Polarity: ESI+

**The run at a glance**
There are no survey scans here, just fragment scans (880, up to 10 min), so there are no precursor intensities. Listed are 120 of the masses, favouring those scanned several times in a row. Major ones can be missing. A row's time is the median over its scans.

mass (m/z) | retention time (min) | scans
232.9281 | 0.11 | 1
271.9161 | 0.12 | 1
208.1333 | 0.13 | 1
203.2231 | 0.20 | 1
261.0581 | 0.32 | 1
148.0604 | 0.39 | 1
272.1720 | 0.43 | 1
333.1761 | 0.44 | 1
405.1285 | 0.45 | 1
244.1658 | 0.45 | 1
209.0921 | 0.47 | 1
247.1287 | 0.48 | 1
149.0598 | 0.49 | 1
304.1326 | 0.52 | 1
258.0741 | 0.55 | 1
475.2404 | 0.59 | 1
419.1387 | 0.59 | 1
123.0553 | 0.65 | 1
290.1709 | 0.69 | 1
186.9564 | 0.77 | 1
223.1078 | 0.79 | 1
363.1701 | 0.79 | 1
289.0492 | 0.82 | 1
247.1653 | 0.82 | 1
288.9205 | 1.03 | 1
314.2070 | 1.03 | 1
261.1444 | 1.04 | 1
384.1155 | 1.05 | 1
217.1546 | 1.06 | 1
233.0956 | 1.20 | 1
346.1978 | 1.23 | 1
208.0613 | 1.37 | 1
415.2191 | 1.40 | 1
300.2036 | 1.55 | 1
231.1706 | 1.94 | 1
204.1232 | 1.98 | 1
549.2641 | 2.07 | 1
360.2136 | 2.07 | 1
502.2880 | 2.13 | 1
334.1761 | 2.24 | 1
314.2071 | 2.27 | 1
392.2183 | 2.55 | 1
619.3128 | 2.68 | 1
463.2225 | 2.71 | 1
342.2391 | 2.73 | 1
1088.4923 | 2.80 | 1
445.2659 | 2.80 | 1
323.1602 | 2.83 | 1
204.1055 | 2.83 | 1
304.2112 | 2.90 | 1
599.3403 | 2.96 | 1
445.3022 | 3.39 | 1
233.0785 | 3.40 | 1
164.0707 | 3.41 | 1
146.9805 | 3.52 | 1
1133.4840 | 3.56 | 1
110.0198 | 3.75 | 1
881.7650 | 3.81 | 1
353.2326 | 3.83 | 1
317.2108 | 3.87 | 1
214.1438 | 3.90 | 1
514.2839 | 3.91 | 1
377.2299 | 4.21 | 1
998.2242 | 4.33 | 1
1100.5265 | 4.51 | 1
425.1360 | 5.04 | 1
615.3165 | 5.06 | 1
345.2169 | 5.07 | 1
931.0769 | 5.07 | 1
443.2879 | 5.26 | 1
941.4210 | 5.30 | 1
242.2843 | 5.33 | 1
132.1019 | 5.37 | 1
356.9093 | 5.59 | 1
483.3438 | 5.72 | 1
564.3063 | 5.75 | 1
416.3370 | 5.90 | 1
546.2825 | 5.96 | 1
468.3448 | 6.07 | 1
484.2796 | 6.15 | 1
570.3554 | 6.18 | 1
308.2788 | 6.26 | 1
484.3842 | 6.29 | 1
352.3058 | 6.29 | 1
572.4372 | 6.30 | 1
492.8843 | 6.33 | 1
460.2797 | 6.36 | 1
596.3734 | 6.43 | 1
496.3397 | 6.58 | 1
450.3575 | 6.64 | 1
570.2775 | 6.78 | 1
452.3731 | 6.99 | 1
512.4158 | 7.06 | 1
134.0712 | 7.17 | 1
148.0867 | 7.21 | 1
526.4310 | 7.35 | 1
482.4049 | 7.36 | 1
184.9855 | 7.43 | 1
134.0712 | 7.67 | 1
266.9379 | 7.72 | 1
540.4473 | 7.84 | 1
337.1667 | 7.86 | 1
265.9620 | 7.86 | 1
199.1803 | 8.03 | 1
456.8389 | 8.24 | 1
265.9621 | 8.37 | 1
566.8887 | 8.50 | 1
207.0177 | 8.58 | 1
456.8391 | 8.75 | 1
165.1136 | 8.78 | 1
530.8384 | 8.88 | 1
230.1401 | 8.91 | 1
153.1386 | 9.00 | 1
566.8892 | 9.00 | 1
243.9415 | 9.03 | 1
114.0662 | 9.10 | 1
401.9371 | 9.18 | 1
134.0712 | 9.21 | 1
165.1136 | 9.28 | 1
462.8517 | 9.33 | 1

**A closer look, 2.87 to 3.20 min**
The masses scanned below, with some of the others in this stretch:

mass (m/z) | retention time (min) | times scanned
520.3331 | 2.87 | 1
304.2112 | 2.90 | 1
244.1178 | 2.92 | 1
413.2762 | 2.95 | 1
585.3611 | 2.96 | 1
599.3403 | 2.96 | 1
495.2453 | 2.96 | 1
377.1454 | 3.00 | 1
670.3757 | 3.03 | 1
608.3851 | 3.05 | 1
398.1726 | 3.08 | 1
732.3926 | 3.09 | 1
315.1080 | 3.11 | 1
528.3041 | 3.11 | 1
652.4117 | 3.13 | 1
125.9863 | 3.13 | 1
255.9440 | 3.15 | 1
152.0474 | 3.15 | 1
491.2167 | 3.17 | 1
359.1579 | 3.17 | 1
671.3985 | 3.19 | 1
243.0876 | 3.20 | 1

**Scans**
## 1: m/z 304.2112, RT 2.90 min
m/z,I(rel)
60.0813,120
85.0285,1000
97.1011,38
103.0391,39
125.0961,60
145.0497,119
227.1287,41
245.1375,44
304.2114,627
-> Fragments are those of a acylcarnitine. Mass fits CAR 8:0;O, C15H29NO5, as [M+H]+.
Assigned peaks: m/z 60.0813 C3H10N+; m/z 85.0285 C4H5O2+; m/z 125.0961 C8H13O+ (loss of C7H17NO4); m/z 145.0497 C6H9O4+ (loss of C9H21NO); m/z 227.1287 C12H19O4+; m/z 304.2114 precursor

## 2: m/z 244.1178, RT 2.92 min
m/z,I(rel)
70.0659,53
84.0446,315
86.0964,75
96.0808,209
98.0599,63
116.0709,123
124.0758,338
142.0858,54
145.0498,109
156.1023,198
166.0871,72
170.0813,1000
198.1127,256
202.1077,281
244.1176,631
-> Composition C11H18NO5+; not identified further. (p = 0.98). Class: Carboxylic acids and derivatives.
Assigned peaks: m/z 70.0659 C4H8N+ (loss of C7H10O5); m/z 84.0446 C4H6NO+ (loss of C7H12O4); m/z 86.0964 C5H12N+ (loss of C6H6O5); m/z 96.0808 C6H10N+ (loss of C5H8O5); m/z 98.0599 C5H8NO+ (loss of C6H10O4); m/z 116.0709 C5H10NO2+ (loss of C6H8O3); m/z 124.0758 C7H10NO+ (loss of C4H8O4); m/z 142.0858 C7H12NO2+ (loss of C4H6O3); m/z 145.0498 C6H9O4+ (loss of C5H9NO); m/z 156.1023 C8H14NO2+ (loss of C3H4O3); m/z 166.0871 C9H12NO2+ (loss of C2H6O3); m/z 170.0813 C8H12NO3+ (loss of C3H6O2); m/z 198.1127 C10H16NO3+ (loss of CH2O2); m/z 202.1077 C9H16NO4+ (loss of C2H2O); m/z 244.1176 precursor

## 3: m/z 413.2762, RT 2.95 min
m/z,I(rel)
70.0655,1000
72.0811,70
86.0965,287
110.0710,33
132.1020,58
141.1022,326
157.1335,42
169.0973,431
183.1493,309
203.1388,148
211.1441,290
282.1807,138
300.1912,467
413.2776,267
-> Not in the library, but it fragments like diprotin A (CCC(C)C(N)C(=O)N1CCCC1C(=O)NC(C(=O)O)C(C)CC) offset by +71.0371 = +C3H5NO. So [M+H]+ of C20H36N4O5. The link is tentative.
Assigned peaks: m/z 70.0655 C4H8N+; m/z 72.0811 C4H10N+; m/z 86.0965 C5H12N+; m/z 132.1020 C6H14NO2+; m/z 141.1022 C7H13N2O+; m/z 157.1335 C8H17N2O+; m/z 169.0973 C8H13N2O2+; m/z 183.1493 C10H19N2O+; m/z 203.1388 C9H19N2O3+; m/z 211.1441 C11H19N2O2+; m/z 282.1807 C14H24N3O3+ (loss of C6H13NO2); m/z 300.1912 C14H26N3O4+ (loss of C6H11NO); m/z 413.2776 precursor

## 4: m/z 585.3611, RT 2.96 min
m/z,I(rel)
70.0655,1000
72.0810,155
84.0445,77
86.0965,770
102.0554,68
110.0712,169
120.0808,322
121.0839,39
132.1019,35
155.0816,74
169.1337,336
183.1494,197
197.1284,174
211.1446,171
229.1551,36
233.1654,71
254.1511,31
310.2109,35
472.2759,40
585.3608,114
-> C27H49N6O8+; most likely C27H48N6O8 as [M+H]+. No structure assigned. A better scan would help confirm this. (p = 0.76).
Assigned peaks: m/z 70.0655 C4H8N+; m/z 72.0810 C4H10N+; m/z 84.0445 C4H6NO+; m/z 86.0965 C5H12N+; m/z 102.0554 C4H8NO2+; m/z 110.0712 C5H8N3+; m/z 120.0808 C8H10N+; m/z 155.0816 C7H11N2O2+; m/z 169.1337 C9H17N2O+; m/z 183.1494 C10H19N2O+; m/z 197.1284 C10H17N2O2+; m/z 211.1446 C11H19N2O2+; m/z 233.1654 C14H21N2O+; m/z 585.3608 precursor
Chance of each structure for C27H48N6O8 [M+H]+: CC(NC(=O)C(NC(=O)C(NC(=O)C1CCCN1C(=O)C(N)C(C)O)C(C)C)C(C)C)C(=O)NC(C(=O)O)C(C)C (in silico) 0.12; none of these 0.88

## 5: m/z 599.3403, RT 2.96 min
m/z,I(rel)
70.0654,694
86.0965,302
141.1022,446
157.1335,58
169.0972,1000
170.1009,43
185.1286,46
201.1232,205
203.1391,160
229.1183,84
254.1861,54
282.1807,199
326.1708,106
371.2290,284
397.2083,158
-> C27H47N6O9+; most likely C27H46N6O9 as [M+H]+. No structure assigned. (p = 0.99). Class: Polypeptides.
Assigned peaks: m/z 70.0654 C4H8N+; m/z 86.0965 C5H12N+; m/z 141.1022 C7H13N2O+; m/z 157.1335 C8H17N2O+; m/z 169.0972 C8H13N2O2+; m/z 185.1286 C9H17N2O2+; m/z 201.1232 C9H17N2O3+; m/z 203.1391 C9H19N2O3+; m/z 229.1183 C10H17N2O4+; m/z 254.1861 C13H24N3O2+; m/z 282.1807 C14H24N3O3+; m/z 326.1708 C15H24N3O5+; m/z 397.2083 C18H29N4O6+

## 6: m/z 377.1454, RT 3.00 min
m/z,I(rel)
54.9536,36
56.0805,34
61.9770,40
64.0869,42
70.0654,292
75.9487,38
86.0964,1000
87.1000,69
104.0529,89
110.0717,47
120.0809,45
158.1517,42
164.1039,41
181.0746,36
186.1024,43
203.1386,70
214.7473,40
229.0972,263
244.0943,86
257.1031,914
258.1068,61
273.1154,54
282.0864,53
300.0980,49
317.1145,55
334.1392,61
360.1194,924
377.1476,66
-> Neutral losses: NH3 to 360.1194. Tentative formulas, best first: C17H21N4O6+ 0.90. If right, neutral C17H20N4O6, [M+H]+. Under C17H21N4O6+: assigned ions: 360.1194 C17H18N3O6+, 334.1392 C16H20N3O5+, 317.1145 C16H17N2O5+, 300.0980 C15H14N3O4+, 229.0972 C13H13N2O2+, 186.1024 C11H12N3+, 164.1039 C5H14N3O3+, 120.0809 C8H10N+, 110.0717 C5H8N3+, 86.0964 C5H12N+, 70.0654 C4H8N+.

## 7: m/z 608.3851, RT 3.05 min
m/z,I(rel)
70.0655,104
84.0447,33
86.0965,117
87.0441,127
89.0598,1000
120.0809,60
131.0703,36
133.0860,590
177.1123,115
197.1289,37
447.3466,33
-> Composition C26H58NO14+; not identified further. (p = 0.99). Class: Organooxygen compounds.
Assigned peaks: m/z 87.0441 C4H7O2+; m/z 89.0598 C4H9O2+; m/z 133.0860 C6H13O3+; m/z 177.1123 C8H17O4+

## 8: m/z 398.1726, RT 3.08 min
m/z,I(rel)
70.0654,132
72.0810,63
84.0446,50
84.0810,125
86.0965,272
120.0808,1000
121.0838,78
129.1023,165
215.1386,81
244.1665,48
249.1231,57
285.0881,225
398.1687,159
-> C16H29N3NaO5S+; most likely C16H29N3O5S as [M+Na]+. No structure assigned. Another ion of the same compound would help confirm this. (p = 0.76).
Assigned peaks: m/z 70.0654 C4H8N+; m/z 72.0810 C4H10N+; m/z 84.0446 C4H6NO+; m/z 84.0810 C5H10N+; m/z 86.0965 C5H12N+; m/z 120.0808 C8H10N+; m/z 129.1023 C6H13N2O+; m/z 215.1386 C10H19N2O3+ (loss of C6H10NNaO2S); m/z 249.1231 C13H17N2O3+; m/z 285.0881 C10H18N2NaO4S+ (loss of C6H11NO); m/z 398.1687 precursor

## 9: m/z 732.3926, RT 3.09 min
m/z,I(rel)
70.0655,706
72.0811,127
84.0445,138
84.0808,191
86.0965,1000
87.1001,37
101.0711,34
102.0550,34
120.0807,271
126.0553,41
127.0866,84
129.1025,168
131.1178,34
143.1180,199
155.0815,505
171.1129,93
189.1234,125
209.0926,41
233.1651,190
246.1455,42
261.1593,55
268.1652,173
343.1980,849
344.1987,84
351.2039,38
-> By mass alone: 171.1129 C8H15N2O2+, 155.0815 C7H11N2O2+, 143.1180 C7H15N2O+, 129.1025 C6H13N2O+, 127.0866 C6H11N2O+, 120.0807 C8H10N+, 86.0965 C5H12N+, 84.0808 C5H10N+, 84.0445 C4H6NO+, 72.0811 C4H10N+, 70.0655 C4H8N+. Commonly read as 120.0807 (phenylalanine immonium), 86.0965 (leucine or isoleucine immonium), 84.0808 (lysine or pipecolate immonium), though other structures fit.

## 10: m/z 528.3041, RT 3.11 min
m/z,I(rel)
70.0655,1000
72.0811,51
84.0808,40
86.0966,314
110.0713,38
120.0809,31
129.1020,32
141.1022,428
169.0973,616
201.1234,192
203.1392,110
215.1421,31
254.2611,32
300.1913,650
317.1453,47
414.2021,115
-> C24H42N5O8+; most likely C24H41N5O8 as [M+H]+. No structure assigned. (p = 0.87). Class: Polypeptides.
Assigned peaks: m/z 70.0655 C4H8N+; m/z 72.0811 C4H10N+; m/z 84.0808 C5H10N+; m/z 86.0966 C5H12N+; m/z 141.1022 C7H13N2O+; m/z 169.0973 C8H13N2O2+; m/z 201.1234 C9H17N2O3+; m/z 203.1392 C9H19N2O3+; m/z 300.1913 C14H26N3O4+; m/z 317.1453 C12H21N4O6+; m/z 414.2021 C22H28N3O5+

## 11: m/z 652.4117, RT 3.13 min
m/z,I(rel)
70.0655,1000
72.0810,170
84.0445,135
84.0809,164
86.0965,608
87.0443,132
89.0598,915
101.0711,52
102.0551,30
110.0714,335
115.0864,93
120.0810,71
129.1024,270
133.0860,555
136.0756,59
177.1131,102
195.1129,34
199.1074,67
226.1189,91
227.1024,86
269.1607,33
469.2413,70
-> Ion formula probably C28H62NO15+. The call may need more than this one scan. (p = 0.67).
Assigned peaks: m/z 87.0443 C4H7O2+; m/z 89.0598 C4H9O2+; m/z 133.0860 C6H13O3+; m/z 177.1131 C8H17O4+

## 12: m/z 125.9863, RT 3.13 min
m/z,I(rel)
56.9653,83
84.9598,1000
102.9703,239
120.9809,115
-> Reads as calcium adduct ion (CaC3H4NO2+). (p = 0.65)

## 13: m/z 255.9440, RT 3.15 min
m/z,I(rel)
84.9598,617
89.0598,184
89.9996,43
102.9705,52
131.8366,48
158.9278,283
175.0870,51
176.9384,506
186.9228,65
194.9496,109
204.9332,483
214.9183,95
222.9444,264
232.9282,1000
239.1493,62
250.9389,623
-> Reads as inorganic or metal-containing ion. (p = 0.80)

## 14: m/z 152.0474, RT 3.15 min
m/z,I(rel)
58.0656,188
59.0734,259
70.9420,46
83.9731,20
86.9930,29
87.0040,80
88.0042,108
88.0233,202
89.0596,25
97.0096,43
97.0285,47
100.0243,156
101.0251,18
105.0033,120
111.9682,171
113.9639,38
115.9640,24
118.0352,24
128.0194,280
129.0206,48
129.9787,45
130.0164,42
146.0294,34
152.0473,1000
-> Composition C6H11KNO+; not identified further. Another ion of the same compound would help confirm this.

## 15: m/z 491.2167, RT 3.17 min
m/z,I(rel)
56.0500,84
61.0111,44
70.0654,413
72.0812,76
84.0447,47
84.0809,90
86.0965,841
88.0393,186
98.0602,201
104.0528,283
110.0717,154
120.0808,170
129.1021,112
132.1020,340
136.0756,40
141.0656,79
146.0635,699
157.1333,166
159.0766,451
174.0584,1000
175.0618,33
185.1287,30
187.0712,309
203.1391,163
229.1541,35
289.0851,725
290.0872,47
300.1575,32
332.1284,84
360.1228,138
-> Ion formula probably C20H35N4O8S+. The call may need more than this one scan. (p = 0.71).
Assigned peaks: m/z 56.0500 C3H6N+; m/z 61.0111 C2H5S+; m/z 70.0654 C4H8N+; m/z 72.0812 C4H10N+; m/z 84.0447 C4H6NO+; m/z 84.0809 C5H10N+; m/z 86.0965 C5H12N+; m/z 88.0393 C3H6NO2+; m/z 98.0602 C5H8NO+; m/z 104.0528 C4H10NS+; m/z 110.0717 C5H8N3+; m/z 120.0808 C8H10N+; m/z 129.1021 C6H13N2O+; m/z 132.1020 C6H14NO2+; m/z 141.0656 C6H9N2O2+; m/z 146.0635 C6H12NOS+; m/z 157.1333 C8H17N2O+; m/z 159.0766 C6H11N2O3+; m/z 174.0584 C7H12NO2S+; m/z 187.0712 C7H11N2O4+; m/z 203.1391 C9H19N2O3+; m/z 289.0851 C11H17N2O5S+; m/z 332.1284 C13H22N3O5S+ (loss of C7H13NO3); m/z 360.1228 C14H22N3O6S+ (loss of C6H13NO2)

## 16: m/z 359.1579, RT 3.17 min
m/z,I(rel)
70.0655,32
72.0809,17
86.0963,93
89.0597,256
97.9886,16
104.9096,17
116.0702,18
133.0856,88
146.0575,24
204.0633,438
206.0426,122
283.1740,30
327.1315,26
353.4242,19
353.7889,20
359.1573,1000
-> Ion formula probably C17H24N2NaO5+. (p = 0.66).
Assigned peaks: m/z 70.0655 C4H8N+; m/z 86.0963 C5H12N+; m/z 116.0702 C5H10NO2+; m/z 146.0575 C7H9NNaO+; m/z 204.0633 C9H11NNaO3+ (loss of C8H13NO2); m/z 206.0426 C8H9NNaO4+ (loss of C9H15NO); m/z 327.1315 C16H20N2NaO4+ (loss of CH4O); m/z 359.1573 precursor

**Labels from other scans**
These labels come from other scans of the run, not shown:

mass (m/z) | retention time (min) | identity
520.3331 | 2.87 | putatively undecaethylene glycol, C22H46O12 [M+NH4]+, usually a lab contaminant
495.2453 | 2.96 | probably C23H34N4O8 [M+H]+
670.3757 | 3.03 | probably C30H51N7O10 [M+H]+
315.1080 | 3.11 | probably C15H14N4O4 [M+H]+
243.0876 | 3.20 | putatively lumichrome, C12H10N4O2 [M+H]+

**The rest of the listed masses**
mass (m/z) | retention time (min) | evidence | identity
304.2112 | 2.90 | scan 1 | CAR 8:0;O, C15H29NO5 [M+H]+
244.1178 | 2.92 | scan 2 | C11H18NO5+
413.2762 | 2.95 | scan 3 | probably C20H36N4O5 [M+H]+
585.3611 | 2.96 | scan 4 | probably C27H48N6O8 [M+H]+
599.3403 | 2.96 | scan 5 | probably C27H46N6O9 [M+H]+
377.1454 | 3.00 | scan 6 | unknown
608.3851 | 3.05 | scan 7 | C26H58NO14+
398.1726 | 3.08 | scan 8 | probably C16H29N3O5S [M+Na]+
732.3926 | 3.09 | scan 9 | unknown
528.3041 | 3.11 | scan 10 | probably C24H41N5O8 [M+H]+
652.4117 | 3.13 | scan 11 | tentatively C28H62NO15+
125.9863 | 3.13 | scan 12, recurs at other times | probably a calcium adduct ion (perhaps background, or a peak's tail)
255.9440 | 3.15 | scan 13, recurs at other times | probably an inorganic or metal-containing ion (perhaps background, or a peak's tail)
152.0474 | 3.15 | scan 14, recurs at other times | probably C6H11KNO+ (perhaps background, or a peak's tail)
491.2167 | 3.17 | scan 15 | tentatively C20H35N4O8S+
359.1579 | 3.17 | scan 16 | tentatively C17H24N2NaO5+
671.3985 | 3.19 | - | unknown